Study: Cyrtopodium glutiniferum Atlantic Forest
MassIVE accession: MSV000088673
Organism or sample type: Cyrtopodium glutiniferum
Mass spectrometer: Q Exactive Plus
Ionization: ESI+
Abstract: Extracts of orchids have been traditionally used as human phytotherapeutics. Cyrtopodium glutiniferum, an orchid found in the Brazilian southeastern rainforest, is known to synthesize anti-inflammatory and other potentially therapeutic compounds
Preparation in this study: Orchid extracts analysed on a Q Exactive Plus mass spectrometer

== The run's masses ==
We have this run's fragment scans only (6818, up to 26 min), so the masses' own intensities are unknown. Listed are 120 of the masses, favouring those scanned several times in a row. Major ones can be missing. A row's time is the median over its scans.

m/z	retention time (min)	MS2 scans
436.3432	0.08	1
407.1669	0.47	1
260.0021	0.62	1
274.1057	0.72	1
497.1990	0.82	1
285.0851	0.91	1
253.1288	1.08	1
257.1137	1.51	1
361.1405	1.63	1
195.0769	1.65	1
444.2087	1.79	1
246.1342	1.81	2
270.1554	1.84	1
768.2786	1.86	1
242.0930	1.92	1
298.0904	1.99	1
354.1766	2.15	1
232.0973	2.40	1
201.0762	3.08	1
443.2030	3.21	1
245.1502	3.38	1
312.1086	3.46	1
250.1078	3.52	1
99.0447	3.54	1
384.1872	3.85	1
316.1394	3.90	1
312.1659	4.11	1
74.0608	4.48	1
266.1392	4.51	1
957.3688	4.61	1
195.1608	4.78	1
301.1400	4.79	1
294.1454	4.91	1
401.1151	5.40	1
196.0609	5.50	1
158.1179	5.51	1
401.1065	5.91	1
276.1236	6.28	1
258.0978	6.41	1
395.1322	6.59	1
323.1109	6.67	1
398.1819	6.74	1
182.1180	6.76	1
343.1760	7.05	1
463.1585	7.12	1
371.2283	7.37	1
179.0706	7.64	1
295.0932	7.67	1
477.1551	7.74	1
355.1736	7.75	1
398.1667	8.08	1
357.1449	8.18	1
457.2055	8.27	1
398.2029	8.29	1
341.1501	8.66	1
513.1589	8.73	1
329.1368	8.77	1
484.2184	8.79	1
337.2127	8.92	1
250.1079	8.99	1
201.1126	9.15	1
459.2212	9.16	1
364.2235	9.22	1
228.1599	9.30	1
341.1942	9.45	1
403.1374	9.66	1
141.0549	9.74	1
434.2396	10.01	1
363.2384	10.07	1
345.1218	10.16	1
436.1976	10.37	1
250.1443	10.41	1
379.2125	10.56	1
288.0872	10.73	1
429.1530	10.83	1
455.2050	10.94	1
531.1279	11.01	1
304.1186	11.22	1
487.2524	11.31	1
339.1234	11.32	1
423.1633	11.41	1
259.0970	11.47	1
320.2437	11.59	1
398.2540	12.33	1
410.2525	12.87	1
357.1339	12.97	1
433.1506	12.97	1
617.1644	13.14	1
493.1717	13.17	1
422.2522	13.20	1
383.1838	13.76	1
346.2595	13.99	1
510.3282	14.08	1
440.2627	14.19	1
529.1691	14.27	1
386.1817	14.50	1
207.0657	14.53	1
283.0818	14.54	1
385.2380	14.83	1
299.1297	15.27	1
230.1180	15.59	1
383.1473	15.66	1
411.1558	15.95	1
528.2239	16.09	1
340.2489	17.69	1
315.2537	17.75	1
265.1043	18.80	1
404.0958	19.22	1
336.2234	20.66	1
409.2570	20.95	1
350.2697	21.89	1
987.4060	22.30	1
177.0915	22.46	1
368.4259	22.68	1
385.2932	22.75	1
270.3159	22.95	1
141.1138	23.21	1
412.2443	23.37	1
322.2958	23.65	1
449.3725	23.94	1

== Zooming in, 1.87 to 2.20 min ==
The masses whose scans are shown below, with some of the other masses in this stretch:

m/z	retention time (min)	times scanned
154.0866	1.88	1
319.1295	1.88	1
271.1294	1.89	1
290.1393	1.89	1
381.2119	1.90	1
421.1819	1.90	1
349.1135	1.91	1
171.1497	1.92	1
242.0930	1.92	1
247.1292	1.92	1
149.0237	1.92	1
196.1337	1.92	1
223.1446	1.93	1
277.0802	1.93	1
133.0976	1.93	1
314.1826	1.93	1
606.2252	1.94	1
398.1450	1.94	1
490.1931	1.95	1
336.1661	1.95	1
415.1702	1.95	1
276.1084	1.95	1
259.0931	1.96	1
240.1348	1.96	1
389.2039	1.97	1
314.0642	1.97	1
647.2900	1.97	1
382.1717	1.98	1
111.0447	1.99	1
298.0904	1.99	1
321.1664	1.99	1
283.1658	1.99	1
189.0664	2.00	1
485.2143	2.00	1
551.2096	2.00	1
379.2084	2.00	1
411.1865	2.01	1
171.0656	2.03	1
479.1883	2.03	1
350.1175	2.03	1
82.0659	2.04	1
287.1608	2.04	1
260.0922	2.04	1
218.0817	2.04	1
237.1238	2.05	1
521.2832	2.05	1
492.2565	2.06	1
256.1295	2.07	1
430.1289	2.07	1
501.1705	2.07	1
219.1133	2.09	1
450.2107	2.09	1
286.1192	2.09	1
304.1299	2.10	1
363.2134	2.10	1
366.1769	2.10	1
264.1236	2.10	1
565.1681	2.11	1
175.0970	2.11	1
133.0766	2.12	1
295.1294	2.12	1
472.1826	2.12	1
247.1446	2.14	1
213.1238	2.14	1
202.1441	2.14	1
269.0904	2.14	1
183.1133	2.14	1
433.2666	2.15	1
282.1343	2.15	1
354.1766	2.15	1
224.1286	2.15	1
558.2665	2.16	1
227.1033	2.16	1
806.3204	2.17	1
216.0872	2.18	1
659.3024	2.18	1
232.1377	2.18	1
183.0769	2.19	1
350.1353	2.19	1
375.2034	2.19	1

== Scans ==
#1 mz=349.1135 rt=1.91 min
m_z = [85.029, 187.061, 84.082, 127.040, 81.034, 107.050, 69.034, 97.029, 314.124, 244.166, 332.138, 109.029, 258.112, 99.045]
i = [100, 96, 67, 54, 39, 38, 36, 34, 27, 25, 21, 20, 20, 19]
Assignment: Precursor loses C6H10O5 to 187.061. Low-mass fragments fit 127.040 C6H7O3+, 109.029 C6H5O2+, 107.050 C7H7O+, 99.045 C5H7O2+, 97.029 C5H5O2+, 85.029 C4H5O2+, 84.082 C5H10N+, 81.034 C5H5O+. No formula scored well. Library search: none.

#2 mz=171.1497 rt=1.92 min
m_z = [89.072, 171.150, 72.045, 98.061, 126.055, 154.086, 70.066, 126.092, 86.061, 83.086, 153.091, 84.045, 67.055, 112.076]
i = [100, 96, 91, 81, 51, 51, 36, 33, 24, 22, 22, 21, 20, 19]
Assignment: C9H19N2O+; most likely C9H18N2O as [M+H]+. No structure assigned. A better scan would help confirm this. Estimated probability 0.78.
Fragment ions: 67.055 = C5H7+ loss of C4H12N2O | 70.066 = C4H8N+ loss of C5H11NO | 72.045 = C3H6NO+ loss of C6H13N | 83.086 = C6H11+ loss of C3H8N2O | 84.045 = C4H6NO+ loss of C5H13N | 86.061 = C4H8NO+ loss of C5H11N | 89.072 = C3H9N2O+ loss of C6H10 | 98.061 = C5H8NO+ loss of C4H11N | 112.076 = C6H10NO+ loss of C3H9N | 126.092 = C7H12NO+ loss of C2H7N | 171.150 = precursor

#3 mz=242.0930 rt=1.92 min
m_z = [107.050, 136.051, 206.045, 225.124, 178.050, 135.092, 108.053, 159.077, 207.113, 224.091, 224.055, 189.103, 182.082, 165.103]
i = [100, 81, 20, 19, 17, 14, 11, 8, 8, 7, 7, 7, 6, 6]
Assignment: Formula candidates: C13H12N3O2+ 0.63. If right, neutral C13H11N3O2, [M+H]+. Assuming C13H12N3O2+: peaks explained: 136.051 C6H6N3O+, 107.050 C7H7O+. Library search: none.

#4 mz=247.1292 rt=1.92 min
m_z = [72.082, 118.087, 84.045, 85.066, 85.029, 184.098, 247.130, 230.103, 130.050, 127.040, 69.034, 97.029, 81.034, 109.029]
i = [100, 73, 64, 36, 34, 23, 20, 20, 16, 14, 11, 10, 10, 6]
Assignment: [M+H]+ of C10H18N2O5; best candidate, uncertain: gamma-glutamylvaline, CC(C)C(NC(=O)CCC(N)C(=O)O)C(=O)O. Estimated probability 0.67.
Structure candidates for C10H18N2O5 [M+H]+, most likely first: gamma-glutamylvaline, CC(C)C(NC(=O)CCC(N)C(=O)O)C(=O)O 0.67 | 2-amino-5-[[(1S)-1-carboxybutyl]amino]-5-oxopentanoic acid, CCCC(NC(=O)CCC(N)C(=O)O)C(=O)O 0.04 | other 0.29
Fragment ions: 69.034 = C4H5O+ loss of C6H14N2O4 | 72.082 = C4H10N+ loss of C6H9NO5 | 81.034 = C5H5O+ loss of C5H14N2O4 | 84.045 = C4H6NO+ loss of C6H13NO4 | 85.029 = C4H5O2+ loss of C6H14N2O3 | 85.066 = C5H9O+ loss of C5H10N2O4 | 97.029 = C5H5O2+ loss of C5H14N2O3 | 109.029 = C6H5O2+ | 118.087 = C5H12NO2+ loss of C5H7NO3 | 127.040 = C6H7O3+ loss of C4H12N2O2 | 130.050 = C5H8NO3+ loss of C5H11NO2 | 184.098 = C9H14NO3+ loss of CH5NO2 | 230.103 = C10H16NO5+ loss of NH3 | 247.130 = precursor

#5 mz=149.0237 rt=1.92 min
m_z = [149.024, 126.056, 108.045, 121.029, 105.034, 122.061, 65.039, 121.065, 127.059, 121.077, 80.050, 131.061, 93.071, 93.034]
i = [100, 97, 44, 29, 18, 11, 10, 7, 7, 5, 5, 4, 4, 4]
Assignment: Tentative composition C8H5O3+. Possibly formed in the source.

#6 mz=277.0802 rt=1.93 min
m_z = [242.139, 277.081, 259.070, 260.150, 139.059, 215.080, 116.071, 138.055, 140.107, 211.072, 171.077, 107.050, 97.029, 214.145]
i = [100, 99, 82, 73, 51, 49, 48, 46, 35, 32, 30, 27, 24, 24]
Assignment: Precursor loses H2O to 259.070. Low-mass fragments fit 171.077 C7H11N2O3+, 138.055 C7H8NO2+, 116.071 C5H10NO2+, 107.050 C7H7O+, 97.029 C5H5O2+. No formula scored well. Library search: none.

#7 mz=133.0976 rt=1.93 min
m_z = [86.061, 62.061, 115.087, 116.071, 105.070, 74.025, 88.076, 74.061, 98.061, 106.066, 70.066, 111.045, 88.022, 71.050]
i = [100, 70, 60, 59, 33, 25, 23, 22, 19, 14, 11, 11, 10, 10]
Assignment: C5H13N2O2+; most likely C5H12N2O2 as [M+H]+. No structure assigned. Estimated probability 0.85.
Fragment ions: 62.061 = C2H8NO+ loss of C3H5NO | 70.066 = C4H8N+ loss of CH5NO2 | 71.050 = C4H7O+ loss of CH6N2O | 74.025 = C2H4NO2+ loss of C3H9N | 74.061 = C3H8NO+ loss of C2H5NO | 86.061 = C4H8NO+ loss of CH5NO | 88.076 = C4H10NO+ loss of CH3NO | 98.061 = C5H8NO+ loss of H2O + NH3 | 115.087 = C5H11N2O+ loss of H2O | 116.071 = C5H10NO2+ loss of NH3

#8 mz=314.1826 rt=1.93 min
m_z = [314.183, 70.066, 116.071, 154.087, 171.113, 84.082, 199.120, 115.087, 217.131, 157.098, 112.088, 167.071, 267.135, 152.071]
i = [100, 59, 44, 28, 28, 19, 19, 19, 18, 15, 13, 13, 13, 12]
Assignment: Low-mass fragments fit 157.098 C7H13N2O2+, 154.087 C8H12NO2+, 152.071 C8H10NO2+, 116.071 C5H10NO2+, 115.087 C5H11N2O+, 112.088 C5H10N3+, 84.082 C5H10N+. No formula scored well. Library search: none.

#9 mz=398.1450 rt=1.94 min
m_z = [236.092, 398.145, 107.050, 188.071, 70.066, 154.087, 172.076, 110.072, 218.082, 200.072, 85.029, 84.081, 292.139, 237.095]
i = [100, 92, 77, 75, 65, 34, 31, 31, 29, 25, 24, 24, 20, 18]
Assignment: Precursor loses C6H10O5 to 236.092, C6H12O6 to 218.082. Low-mass fragments fit 154.087 C8H12NO2+, 110.072 C5H8N3+, 107.050 C7H7O+, 85.029 C4H5O2+, 84.081 C5H10N+. Formula candidates: C12H25N5O8P+ 0.09. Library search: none.

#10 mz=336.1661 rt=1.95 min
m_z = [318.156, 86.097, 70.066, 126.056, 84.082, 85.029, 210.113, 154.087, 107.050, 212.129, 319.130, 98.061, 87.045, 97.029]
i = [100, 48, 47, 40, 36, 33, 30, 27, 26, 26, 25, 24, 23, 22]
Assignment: Precursor loses H2O to 318.156. Low-mass fragments fit 154.087 C8H12NO2+, 126.056 C6H8NO2+, 107.050 C7H7O+, 98.061 C5H8NO+, 97.029 C5H5O2+, 87.045 C4H7O2+, 86.097 C5H12N+, 85.029 C4H5O2+. No formula scored well. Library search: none.

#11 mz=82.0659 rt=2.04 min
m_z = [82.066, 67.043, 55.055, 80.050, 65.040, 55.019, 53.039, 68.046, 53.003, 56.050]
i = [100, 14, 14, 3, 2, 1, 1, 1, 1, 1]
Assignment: The ion is C5H8N+. Estimated probability 0.92.
Structure candidates for C5H7N [M+H]+, most likely first: 2-Methyl-1H-pyrrole, Cc1ccc[nH]1 0.14 | 1-Methylpyrrole, Cn1cccc1 0.06 | other 0.80
Fragment ions: 53.039 = C4H5+ loss of CH3N | 55.055 = C4H7+ loss of HCN | 65.040 = C5H5+ loss of NH3 | 82.066 = precursor

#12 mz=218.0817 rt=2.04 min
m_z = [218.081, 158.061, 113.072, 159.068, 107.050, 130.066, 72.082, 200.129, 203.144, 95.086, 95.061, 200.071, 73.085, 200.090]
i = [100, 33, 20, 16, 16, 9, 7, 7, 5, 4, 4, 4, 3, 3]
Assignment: The ion is C12H12NO3+. Estimated probability 0.92.
Fragment ions: 107.050 = C7H7O+ loss of C5H5NO2 | 130.066 = C9H8N+ loss of C3H4O3 | 158.061 = C10H8NO+ loss of C2H4O2 | 159.068 = C10H9NO+• | 200.071 = C12H10NO2+ loss of H2O | 218.081 = precursor

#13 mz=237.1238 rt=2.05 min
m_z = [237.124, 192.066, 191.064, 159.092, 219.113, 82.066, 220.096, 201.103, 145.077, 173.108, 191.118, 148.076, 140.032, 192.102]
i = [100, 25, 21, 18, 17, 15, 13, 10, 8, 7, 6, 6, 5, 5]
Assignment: The ion is C12H17N2O3+. Estimated probability 0.99.
Fragment ions: 82.066 = C5H8N+ loss of C7H9NO3 | 145.077 = C9H9N2+ loss of C3H8O3 | 148.076 = C9H10NO+ loss of C3H7NO2 | 159.092 = C10H11N2+ loss of C2H6O3 | 173.108 = C11H13N2+ loss of CH2O2 + H2O | 191.118 = C11H15N2O+ loss of CH2O2 | 192.066 = C10H10NO3+ loss of C2H7N | 192.102 = C11H14NO2+ loss of CH3NO | 201.103 = C12H13N2O+ loss of 2 H2O | 219.113 = C12H15N2O2+ loss of H2O | 237.124 = precursor

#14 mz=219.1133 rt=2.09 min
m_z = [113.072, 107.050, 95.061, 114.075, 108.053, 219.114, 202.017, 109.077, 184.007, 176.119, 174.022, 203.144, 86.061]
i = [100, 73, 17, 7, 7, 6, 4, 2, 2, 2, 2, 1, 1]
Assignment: The ion is C12H15N2O2+. Estimated probability 0.99.
Fragment ions: 95.061 = C5H7N2+ loss of C7H8O2 | 107.050 = C7H7O+ loss of C5H8N2O | 113.072 = C5H9N2O+ loss of C7H6O | 219.114 = precursor

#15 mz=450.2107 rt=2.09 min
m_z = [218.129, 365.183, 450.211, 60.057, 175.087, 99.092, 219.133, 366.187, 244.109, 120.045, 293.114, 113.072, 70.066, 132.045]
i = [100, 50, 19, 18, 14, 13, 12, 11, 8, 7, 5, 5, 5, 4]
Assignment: Low-mass fragments fit 113.072 C5H9N2O+, 99.092 C5H11N2+. No formula scored well. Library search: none.

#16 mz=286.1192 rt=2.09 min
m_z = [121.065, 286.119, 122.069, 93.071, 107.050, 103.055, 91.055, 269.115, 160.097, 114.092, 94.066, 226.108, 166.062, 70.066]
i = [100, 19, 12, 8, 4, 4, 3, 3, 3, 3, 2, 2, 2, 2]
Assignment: Tentative composition C15H16N3O3+. Estimated probability 0.86.
Fragment ions: 93.071 = C7H9+ loss of C8H7N3O3 | 107.050 = C7H7O+ loss of C8H9N3O2 | 121.065 = C8H9O+ loss of C7H7N3O2 | 286.119 = precursor

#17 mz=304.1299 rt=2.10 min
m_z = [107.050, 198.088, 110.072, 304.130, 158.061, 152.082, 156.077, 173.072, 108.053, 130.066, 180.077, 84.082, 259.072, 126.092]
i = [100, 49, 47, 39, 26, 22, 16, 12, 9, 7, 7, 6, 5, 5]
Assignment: C15H18N3O4+; most likely C15H17N3O4 as [M+H]+. No structure assigned. Estimated probability 0.93.
Fragment ions: 84.082 = C5H10N+ | 107.050 = C7H7O+ loss of C8H11N3O3 | 110.072 = C5H8N3+ loss of C10H10O4 | 126.092 = C7H12NO+ loss of C8H6N2O3 | 130.066 = C9H8N+ loss of C6H10N2O4 | 152.082 = C7H10N3O+ loss of C8H8O3 | 156.077 = C6H10N3O2+ loss of C9H8O2 | 158.061 = C10H8NO+ loss of C5H10N2O3 | 173.072 = C10H9N2O+ loss of C5H9NO3 | 180.077 = C8H10N3O2+ loss of C7H8O2 | 198.088 = C8H12N3O3+ loss of C7H6O | 259.072 = C13H11N2O4+ loss of C2H7N | 304.130 = precursor

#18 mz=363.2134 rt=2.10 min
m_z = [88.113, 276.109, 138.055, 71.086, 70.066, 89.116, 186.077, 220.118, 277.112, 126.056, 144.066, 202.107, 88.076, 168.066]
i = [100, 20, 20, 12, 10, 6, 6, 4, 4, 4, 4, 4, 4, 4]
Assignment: Tentative composition C16H31N2O7+. This spectrum alone may not be enough to confirm it. Estimated probability 0.61.
Fragment ions: 70.066 = C4H8N+ | 71.086 = C5H11+ | 88.113 = C5H14N+ | 138.055 = C7H8NO2+ | 186.077 = C8H12NO4+ loss of C8H19NO3 | 220.118 = C9H18NO5+ loss of C7H13NO2 | 276.109 = C11H18NO7+ loss of C5H13N

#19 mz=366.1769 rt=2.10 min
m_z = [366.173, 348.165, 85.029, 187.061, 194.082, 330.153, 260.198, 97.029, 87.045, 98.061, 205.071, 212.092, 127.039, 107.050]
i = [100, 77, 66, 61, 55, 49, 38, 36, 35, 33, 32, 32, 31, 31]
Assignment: Low-mass fragments fit 127.039 C6H7O3+, 107.050 C7H7O+, 98.061 C5H8NO+, 97.029 C5H5O2+, 87.045 C4H7O2+, 85.029 C4H5O2+. No formula scored well. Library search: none.

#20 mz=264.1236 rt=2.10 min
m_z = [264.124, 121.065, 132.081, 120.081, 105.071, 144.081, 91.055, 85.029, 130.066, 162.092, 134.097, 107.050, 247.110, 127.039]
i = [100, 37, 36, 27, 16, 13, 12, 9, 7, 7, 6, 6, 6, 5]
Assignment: The ion is C14H18NO4+. Estimated probability 0.99.
Fragment ions: 85.029 = C4H5O2+ loss of C10H13NO2 | 91.055 = C7H7+ loss of C7H11NO4 | 105.071 = C8H9+ loss of C6H9NO4 | 107.050 = C7H7O+ loss of C7H11NO3 | 120.081 = C8H10N+ loss of C6H8O4 | 121.065 = C8H9O+ loss of C6H9NO3 | 127.039 = C6H7O3+ loss of C8H11NO | 130.066 = C9H8N+ loss of C5H10O4 | 132.081 = C9H10N+ loss of C5H8O4 | 134.097 = C9H12N+ loss of C5H6O4 | 144.081 = C10H10N+ loss of C4H8O4 | 162.092 = C10H12NO+ loss of C4H6O3 | 264.124 = precursor

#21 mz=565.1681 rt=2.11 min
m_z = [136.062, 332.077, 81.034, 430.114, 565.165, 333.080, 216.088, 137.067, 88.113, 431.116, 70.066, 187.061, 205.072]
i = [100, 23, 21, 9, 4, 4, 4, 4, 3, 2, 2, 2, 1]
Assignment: C20H26N10O8P+; most likely C20H25N10O8P as [M+H]+. No structure assigned. Estimated probability 0.97. Class: Purine nucleotides.
Structure candidates for C20H25N10O8P [M+H]+, most likely first: dApdA, Nc1ncnc2c1ncn2C1CC(O)C(COP(=O)(O)OC2CC(n3cnc4c(N)ncnc43)OC2CO)O1 0.26 | Nc1ncnc2c1ncn2C1CC(O)C(COP(=O)(O)OCC2OC(n3cnc4c(N)ncnc43)CC2O)O1 0.19 | other 0.55
Fragment ions: 81.034 = C5H5O+ | 136.062 = C5H6N5+ | 332.077 = C10H15N5O6P+ | 565.165 = precursor

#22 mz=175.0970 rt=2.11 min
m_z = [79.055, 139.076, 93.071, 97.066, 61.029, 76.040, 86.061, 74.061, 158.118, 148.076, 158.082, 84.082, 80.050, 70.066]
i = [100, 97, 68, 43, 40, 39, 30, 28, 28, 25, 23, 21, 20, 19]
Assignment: Precursor loses 2 H2O to 139.076. Low-mass fragments fit 97.066 C6H9O+, 84.082 C5H10N+, 80.050 C5H6N+, 70.066 C4H8N+. No formula scored well. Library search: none.

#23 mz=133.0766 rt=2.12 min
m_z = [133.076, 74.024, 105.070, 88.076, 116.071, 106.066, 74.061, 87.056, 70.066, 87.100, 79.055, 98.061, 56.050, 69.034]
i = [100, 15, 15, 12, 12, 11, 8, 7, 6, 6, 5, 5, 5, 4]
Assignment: C8H9N2+; most likely C8H8N2 as [M+H]+. No structure assigned.

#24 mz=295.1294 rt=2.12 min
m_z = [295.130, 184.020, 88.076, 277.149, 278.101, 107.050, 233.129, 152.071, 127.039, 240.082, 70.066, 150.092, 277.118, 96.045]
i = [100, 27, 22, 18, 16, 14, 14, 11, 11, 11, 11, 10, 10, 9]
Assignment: Tentative composition C14H19N2O5+. Estimated probability 0.77.
Fragment ions: 70.066 = C4H8N+ | 88.076 = C4H10NO+ | 96.045 = C5H6NO+ loss of C9H13NO4 | 107.050 = C7H7O+ loss of C7H12N2O4 | 127.039 = C6H7O3+ loss of C8H12N2O2 | 150.092 = C9H12NO+ loss of C5H7NO4 | 152.071 = C8H10NO2+ loss of C6H9NO3 | 233.129 = C13H17N2O2+ loss of CH2O3 | 295.130 = precursor

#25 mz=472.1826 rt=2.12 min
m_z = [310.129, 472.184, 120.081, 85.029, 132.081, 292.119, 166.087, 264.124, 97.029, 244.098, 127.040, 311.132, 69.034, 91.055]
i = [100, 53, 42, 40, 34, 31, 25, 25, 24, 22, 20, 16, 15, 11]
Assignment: The ion is C21H30NO11+. Estimated probability 0.99.
Fragment ions: 69.034 = C4H5O+ | 85.029 = C4H5O2+ | 91.055 = C7H7+ | 97.029 = C5H5O2+ | 120.081 = C8H10N+ | 127.040 = C6H7O3+ | 132.081 = C9H10N+ | 166.087 = C9H12NO2+ | 244.098 = C14H14NO3+ | 264.124 = C14H18NO4+ | 292.119 = C15H18NO5+ loss of C6H12O6 | 310.129 = C15H20NO6+ loss of C6H10O5 | 472.184 = precursor

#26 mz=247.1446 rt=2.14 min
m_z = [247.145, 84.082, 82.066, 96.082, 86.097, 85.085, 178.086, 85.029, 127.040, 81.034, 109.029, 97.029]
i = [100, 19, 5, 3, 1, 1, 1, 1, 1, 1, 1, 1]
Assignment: The ion is C14H19N2O2+. Estimated probability 0.99.
Fragment ions: 82.066 = C5H8N+ loss of C9H11NO2 | 84.082 = C5H10N+ loss of C9H9NO2 | 85.029 = C4H5O2+ loss of C10H14N2 | 86.097 = C5H12N+ loss of C9H7NO2 | 96.082 = C6H10N+ loss of C8H9NO2 | 178.086 = C10H12NO2+ loss of C4H7N | 247.145 = precursor

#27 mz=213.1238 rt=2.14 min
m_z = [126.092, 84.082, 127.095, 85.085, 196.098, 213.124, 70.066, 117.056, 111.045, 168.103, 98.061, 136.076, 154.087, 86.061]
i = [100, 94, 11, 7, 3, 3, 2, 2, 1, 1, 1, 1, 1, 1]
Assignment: The ion is C10H17N2O3+. Estimated probability 0.99.
Fragment ions: 84.082 = C5H10N+ loss of C5H7NO3 | 126.092 = C7H12NO+ loss of C3H5NO2 | 213.124 = precursor

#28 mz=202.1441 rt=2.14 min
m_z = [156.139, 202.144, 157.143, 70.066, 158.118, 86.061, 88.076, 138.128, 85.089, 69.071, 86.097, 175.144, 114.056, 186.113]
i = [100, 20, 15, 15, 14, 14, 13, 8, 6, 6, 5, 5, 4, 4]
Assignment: C10H20NO3+; most likely C10H19NO3 as [M+H]+. No structure assigned. Estimated probability 0.95. Class: Carboxylic acids and derivatives.
Structure candidates for C10H19NO3 [M+H]+, most likely first: CC(=O)C(C)NC(CC(C)C)C(=O)O (in silico) 0.08 | CCC(C)C(NC(C)C(C)=O)C(=O)O (in silico) 0.07 | other 0.85
Fragment ions: 69.071 = C5H9+ loss of C5H11NO3 | 70.066 = C4H8N+ loss of C6H12O3 | 86.061 = C4H8NO+ loss of C6H12O2 | 86.097 = C5H12N+ loss of C5H8O3 | 88.076 = C4H10NO+ loss of C6H10O2 | 114.056 = C5H8NO2+ loss of C5H12O | 138.128 = C9H16N+ loss of CH2O2 + H2O | 156.139 = C9H18NO+ loss of CH2O2 | 158.118 = C8H16NO2+ loss of C2H4O | 186.113 = C9H16NO3+ loss of CH4 | 202.144 = precursor

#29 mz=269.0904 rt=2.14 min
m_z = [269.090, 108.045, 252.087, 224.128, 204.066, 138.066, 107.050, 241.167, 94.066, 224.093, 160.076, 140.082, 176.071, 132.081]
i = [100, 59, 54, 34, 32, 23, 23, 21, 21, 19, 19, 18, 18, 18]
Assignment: Low-mass fragments fit 132.081 C9H10N+, 108.045 C6H6NO+, 107.050 C7H7O+, 94.066 C6H8N+. No formula scored well. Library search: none.

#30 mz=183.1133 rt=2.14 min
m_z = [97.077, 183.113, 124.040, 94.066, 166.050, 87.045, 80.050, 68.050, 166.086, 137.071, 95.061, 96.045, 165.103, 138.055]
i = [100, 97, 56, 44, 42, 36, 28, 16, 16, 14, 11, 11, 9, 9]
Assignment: The ion is C9H15N2O2+. Estimated probability 0.97.
Fragment ions: 68.050 = C4H6N+ loss of C5H9NO2 | 80.050 = C5H6N+ loss of C4H9NO2 | 87.045 = C4H7O2+ loss of C5H8N2 | 94.066 = C6H8N+ loss of C3H7NO2 | 95.061 = C5H7N2+ loss of C4H8O2 | 96.045 = C5H6NO+ loss of C4H9NO | 97.077 = C5H9N2+ loss of C4H6O2 | 124.040 = C6H6NO2+ loss of C3H9N | 137.071 = C7H9N2O+ loss of C2H6O | 138.055 = C7H8NO2+ loss of C2H7N | 165.103 = C9H13N2O+ loss of H2O | 183.113 = precursor

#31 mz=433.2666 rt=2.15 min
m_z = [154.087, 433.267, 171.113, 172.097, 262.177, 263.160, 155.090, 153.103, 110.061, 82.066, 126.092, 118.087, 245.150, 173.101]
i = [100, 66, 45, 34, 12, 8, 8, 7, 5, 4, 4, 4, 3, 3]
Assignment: Tentative composition C19H37N4O7+. Estimated probability 0.53.
Fragment ions: 82.066 = C5H8N+ | 110.061 = C6H8NO+ | 126.092 = C7H12NO+ | 153.103 = C8H13N2O+ | 154.087 = C8H12NO2+ | 171.113 = C8H15N2O2+ | 172.097 = C8H14NO3+ | 262.177 = C11H24N3O4+ loss of C8H13NO3 | 433.267 = precursor

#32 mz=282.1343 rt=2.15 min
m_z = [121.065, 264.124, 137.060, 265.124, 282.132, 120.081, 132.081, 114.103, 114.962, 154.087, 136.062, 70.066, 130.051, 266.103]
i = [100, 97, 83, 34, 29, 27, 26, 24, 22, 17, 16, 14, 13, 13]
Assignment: The ion is C14H20NO5+. Estimated probability 0.99.
Structure candidates for C14H19NO5 [M+H]+, most likely first: O=C(O)CCCC(NCCc1ccc(O)cc1)C(=O)O 0.10 | other 0.90
Fragment ions: 70.066 = C4H8N+ | 120.081 = C8H10N+ loss of C6H10O5 | 121.065 = C8H9O+ loss of C6H11NO4 | 130.051 = C5H8NO3+ loss of C9H12O2 | 132.081 = C9H10N+ loss of C5H10O5 | 136.062 = C4H10NO4+ loss of C10H10O | 137.060 = C8H9O2+ loss of C6H11NO3 | 154.087 = C8H12NO2+ loss of C6H8O3 | 264.124 = C14H18NO4+ loss of H2O | 266.103 = C13H16NO5+ loss of CH4 | 282.132 = precursor

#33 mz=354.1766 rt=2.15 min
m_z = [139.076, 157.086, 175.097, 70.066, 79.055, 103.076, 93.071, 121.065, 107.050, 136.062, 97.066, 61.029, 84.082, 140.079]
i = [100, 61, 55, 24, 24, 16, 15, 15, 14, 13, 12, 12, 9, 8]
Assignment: The ion is C14H28NO9+. Estimated probability 0.98.
Fragment ions: 61.029 = C2H5O2+ | 79.055 = C6H7+ | 93.071 = C7H9+ | 97.066 = C6H9O+ | 103.076 = C5H11O2+ | 107.050 = C7H7O+ | 121.065 = C8H9O+ | 139.076 = C8H11O2+ | 157.086 = C8H13O3+ loss of C6H15NO6 | 175.097 = C8H15O4+ loss of C6H13NO5

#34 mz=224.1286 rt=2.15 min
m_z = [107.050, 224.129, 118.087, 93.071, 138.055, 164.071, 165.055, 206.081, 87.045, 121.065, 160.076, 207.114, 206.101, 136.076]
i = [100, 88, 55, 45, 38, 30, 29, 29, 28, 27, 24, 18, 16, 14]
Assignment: The ion is C12H18NO3+. Estimated probability 1.00.
Fragment ions: 87.045 = C4H7O2+ loss of C8H11NO | 93.071 = C7H9+ loss of C5H9NO3 | 107.050 = C7H7O+ loss of C5H11NO2 | 118.087 = C5H12NO2+ loss of C7H6O | 121.065 = C8H9O+ loss of C4H9NO2 | 136.076 = C8H10NO+ loss of C4H8O2 | 138.055 = C7H8NO2+ loss of C5H10O | 160.076 = C10H10NO+ | 164.071 = C9H10NO2+ loss of C3H8O | 165.055 = C9H9O3+ loss of C3H9N | 224.129 = precursor

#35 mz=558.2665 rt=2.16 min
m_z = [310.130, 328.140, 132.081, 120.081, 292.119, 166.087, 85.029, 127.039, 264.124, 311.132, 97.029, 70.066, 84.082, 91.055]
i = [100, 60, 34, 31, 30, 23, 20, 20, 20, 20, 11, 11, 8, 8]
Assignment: Low-mass fragments fit 132.081 C9H10N+, 127.039 C6H7O3+, 120.081 C8H10N+, 97.029 C5H5O2+, 91.055 C7H7+, 85.029 C4H5O2+, 84.082 C5H10N+, 70.066 C4H8N+. No formula scored well. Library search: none.

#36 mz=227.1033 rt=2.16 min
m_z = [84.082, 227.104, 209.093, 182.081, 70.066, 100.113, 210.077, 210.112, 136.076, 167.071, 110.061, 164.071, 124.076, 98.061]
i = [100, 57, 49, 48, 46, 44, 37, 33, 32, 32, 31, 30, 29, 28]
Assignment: C10H15N2O4+; most likely C10H14N2O4 as [M+H]+. No structure assigned. Estimated probability 0.84.
Structure candidates for C10H14N2O4 [M+H]+, most likely first: 5-amino-2-(furan-2-ylmethylamino)-5-oxopentanoic acid, NC(=O)CCC(NCc1ccco1)C(=O)O 0.15 | NC(CCC(=O)NCc1ccco1)C(=O)O (in silico) 0.05 | other 0.80
Fragment ions: 70.066 = C4H8N+ loss of C6H7NO4 | 84.082 = C5H10N+ loss of C5H5NO4 | 98.061 = C5H8NO+ loss of C5H7NO3 | 110.061 = C6H8NO+ loss of C4H7NO3 | 124.076 = C7H10NO+ loss of C3H5NO3 | 136.076 = C8H10NO+ loss of C2H5NO3 | 164.071 = C9H10NO2+ loss of CH5NO2 | 167.071 = C9H11O3+ loss of CH4N2O | 182.081 = C9H12NO3+ loss of CH3NO | 209.093 = C10H13N2O3+ loss of H2O | 210.077 = C10H12NO4+ loss of NH3 | 227.104 = precursor

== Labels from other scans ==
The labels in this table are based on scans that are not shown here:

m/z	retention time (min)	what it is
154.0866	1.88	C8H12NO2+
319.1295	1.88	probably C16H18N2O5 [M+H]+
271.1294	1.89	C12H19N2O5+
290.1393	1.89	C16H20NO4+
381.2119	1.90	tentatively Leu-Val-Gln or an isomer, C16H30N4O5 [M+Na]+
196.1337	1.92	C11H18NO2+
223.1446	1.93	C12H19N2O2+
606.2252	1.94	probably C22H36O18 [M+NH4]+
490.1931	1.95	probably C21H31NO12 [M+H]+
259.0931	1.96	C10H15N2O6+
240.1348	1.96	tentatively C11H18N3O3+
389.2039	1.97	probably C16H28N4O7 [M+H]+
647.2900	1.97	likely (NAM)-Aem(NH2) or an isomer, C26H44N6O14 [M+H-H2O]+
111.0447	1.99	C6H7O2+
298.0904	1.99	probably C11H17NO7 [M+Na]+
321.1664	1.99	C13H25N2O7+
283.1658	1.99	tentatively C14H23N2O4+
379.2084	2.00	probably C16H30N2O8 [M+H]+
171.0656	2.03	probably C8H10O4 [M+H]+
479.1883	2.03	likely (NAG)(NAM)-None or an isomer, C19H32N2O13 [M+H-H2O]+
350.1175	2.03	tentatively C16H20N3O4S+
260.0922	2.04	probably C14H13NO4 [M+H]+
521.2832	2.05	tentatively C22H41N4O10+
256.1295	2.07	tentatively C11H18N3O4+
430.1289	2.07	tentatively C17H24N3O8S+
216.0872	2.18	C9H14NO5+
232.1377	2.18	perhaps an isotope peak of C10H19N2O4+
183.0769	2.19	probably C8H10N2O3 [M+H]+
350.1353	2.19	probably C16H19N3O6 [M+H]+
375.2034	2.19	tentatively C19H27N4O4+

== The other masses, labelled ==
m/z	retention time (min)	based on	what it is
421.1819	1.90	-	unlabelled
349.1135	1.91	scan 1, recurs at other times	unlabelled (perhaps background, or a peak's tail)
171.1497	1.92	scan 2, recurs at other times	probably C9H18N2O [M+H]+ (perhaps background, or a peak's tail)
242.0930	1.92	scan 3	unlabelled
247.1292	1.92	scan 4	tentatively gamma-glutamylvaline, C10H18N2O5 [M+H]+
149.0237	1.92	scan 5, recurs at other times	tentatively C8H5O3+ (perhaps background, or a peak's tail)
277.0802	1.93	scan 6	unlabelled
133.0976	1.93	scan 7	probably C5H12N2O2 [M+H]+
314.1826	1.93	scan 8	unlabelled
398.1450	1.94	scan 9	unlabelled
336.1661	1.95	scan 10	unlabelled
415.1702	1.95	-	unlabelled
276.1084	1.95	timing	probably [M+H]+ of the molecule that gives 298.0904 (C11H17NO7)
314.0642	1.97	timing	probably [M+K]+ of the molecule that gives 298.0904 (C11H17NO7)
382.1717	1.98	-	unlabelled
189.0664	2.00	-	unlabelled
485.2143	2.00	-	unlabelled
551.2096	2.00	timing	probably [2M+H]+ of the molecule that gives 298.0904 (C11H17NO7)
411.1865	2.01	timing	probably [M+Na]+ of the molecule that gives 389.2039 (C16H28N4O7)
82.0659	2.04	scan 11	C5H8N+
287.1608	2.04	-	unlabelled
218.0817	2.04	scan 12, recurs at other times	C12H12NO3+ (perhaps background, or a peak's tail)
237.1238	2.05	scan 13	C12H17N2O3+
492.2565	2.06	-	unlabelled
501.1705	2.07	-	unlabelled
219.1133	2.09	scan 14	C12H15N2O2+
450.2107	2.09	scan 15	unlabelled
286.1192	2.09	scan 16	tentatively C15H16N3O3+
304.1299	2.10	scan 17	probably C15H17N3O4 [M+H]+
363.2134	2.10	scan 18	tentatively C16H31N2O7+
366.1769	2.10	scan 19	unlabelled
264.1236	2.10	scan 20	C14H18NO4+
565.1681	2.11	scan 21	probably C20H25N10O8P [M+H]+
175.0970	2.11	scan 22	unlabelled
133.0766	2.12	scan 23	probably C8H8N2 [M+H]+
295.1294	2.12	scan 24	tentatively C14H19N2O5+
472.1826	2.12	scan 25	C21H30NO11+
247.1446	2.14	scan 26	C14H19N2O2+
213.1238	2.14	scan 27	C10H17N2O3+
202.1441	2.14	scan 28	probably C10H19NO3 [M+H]+
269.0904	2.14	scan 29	unlabelled
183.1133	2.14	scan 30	C9H15N2O2+
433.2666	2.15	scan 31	tentatively C19H37N4O7+
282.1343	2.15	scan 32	C14H20NO5+
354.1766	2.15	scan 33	C14H28NO9+
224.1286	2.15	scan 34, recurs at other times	C12H18NO3+ (perhaps background, or a peak's tail)
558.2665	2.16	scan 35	unlabelled
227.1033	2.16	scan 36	probably C10H14N2O4 [M+H]+
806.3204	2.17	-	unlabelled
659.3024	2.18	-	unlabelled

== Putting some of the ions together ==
- At 1.97 min, 2 masses probably come from one molecule, C16H28N4O7: 389.2039 [M+H]+ and 411.1865 [M+Na]+.
- At 1.99 min, 4 masses probably come from one molecule, C11H17NO7: 298.0904 [M+Na]+, 276.1084 [M+H]+, 314.0642 [M+K]+ and 551.2096 [2M+H]+.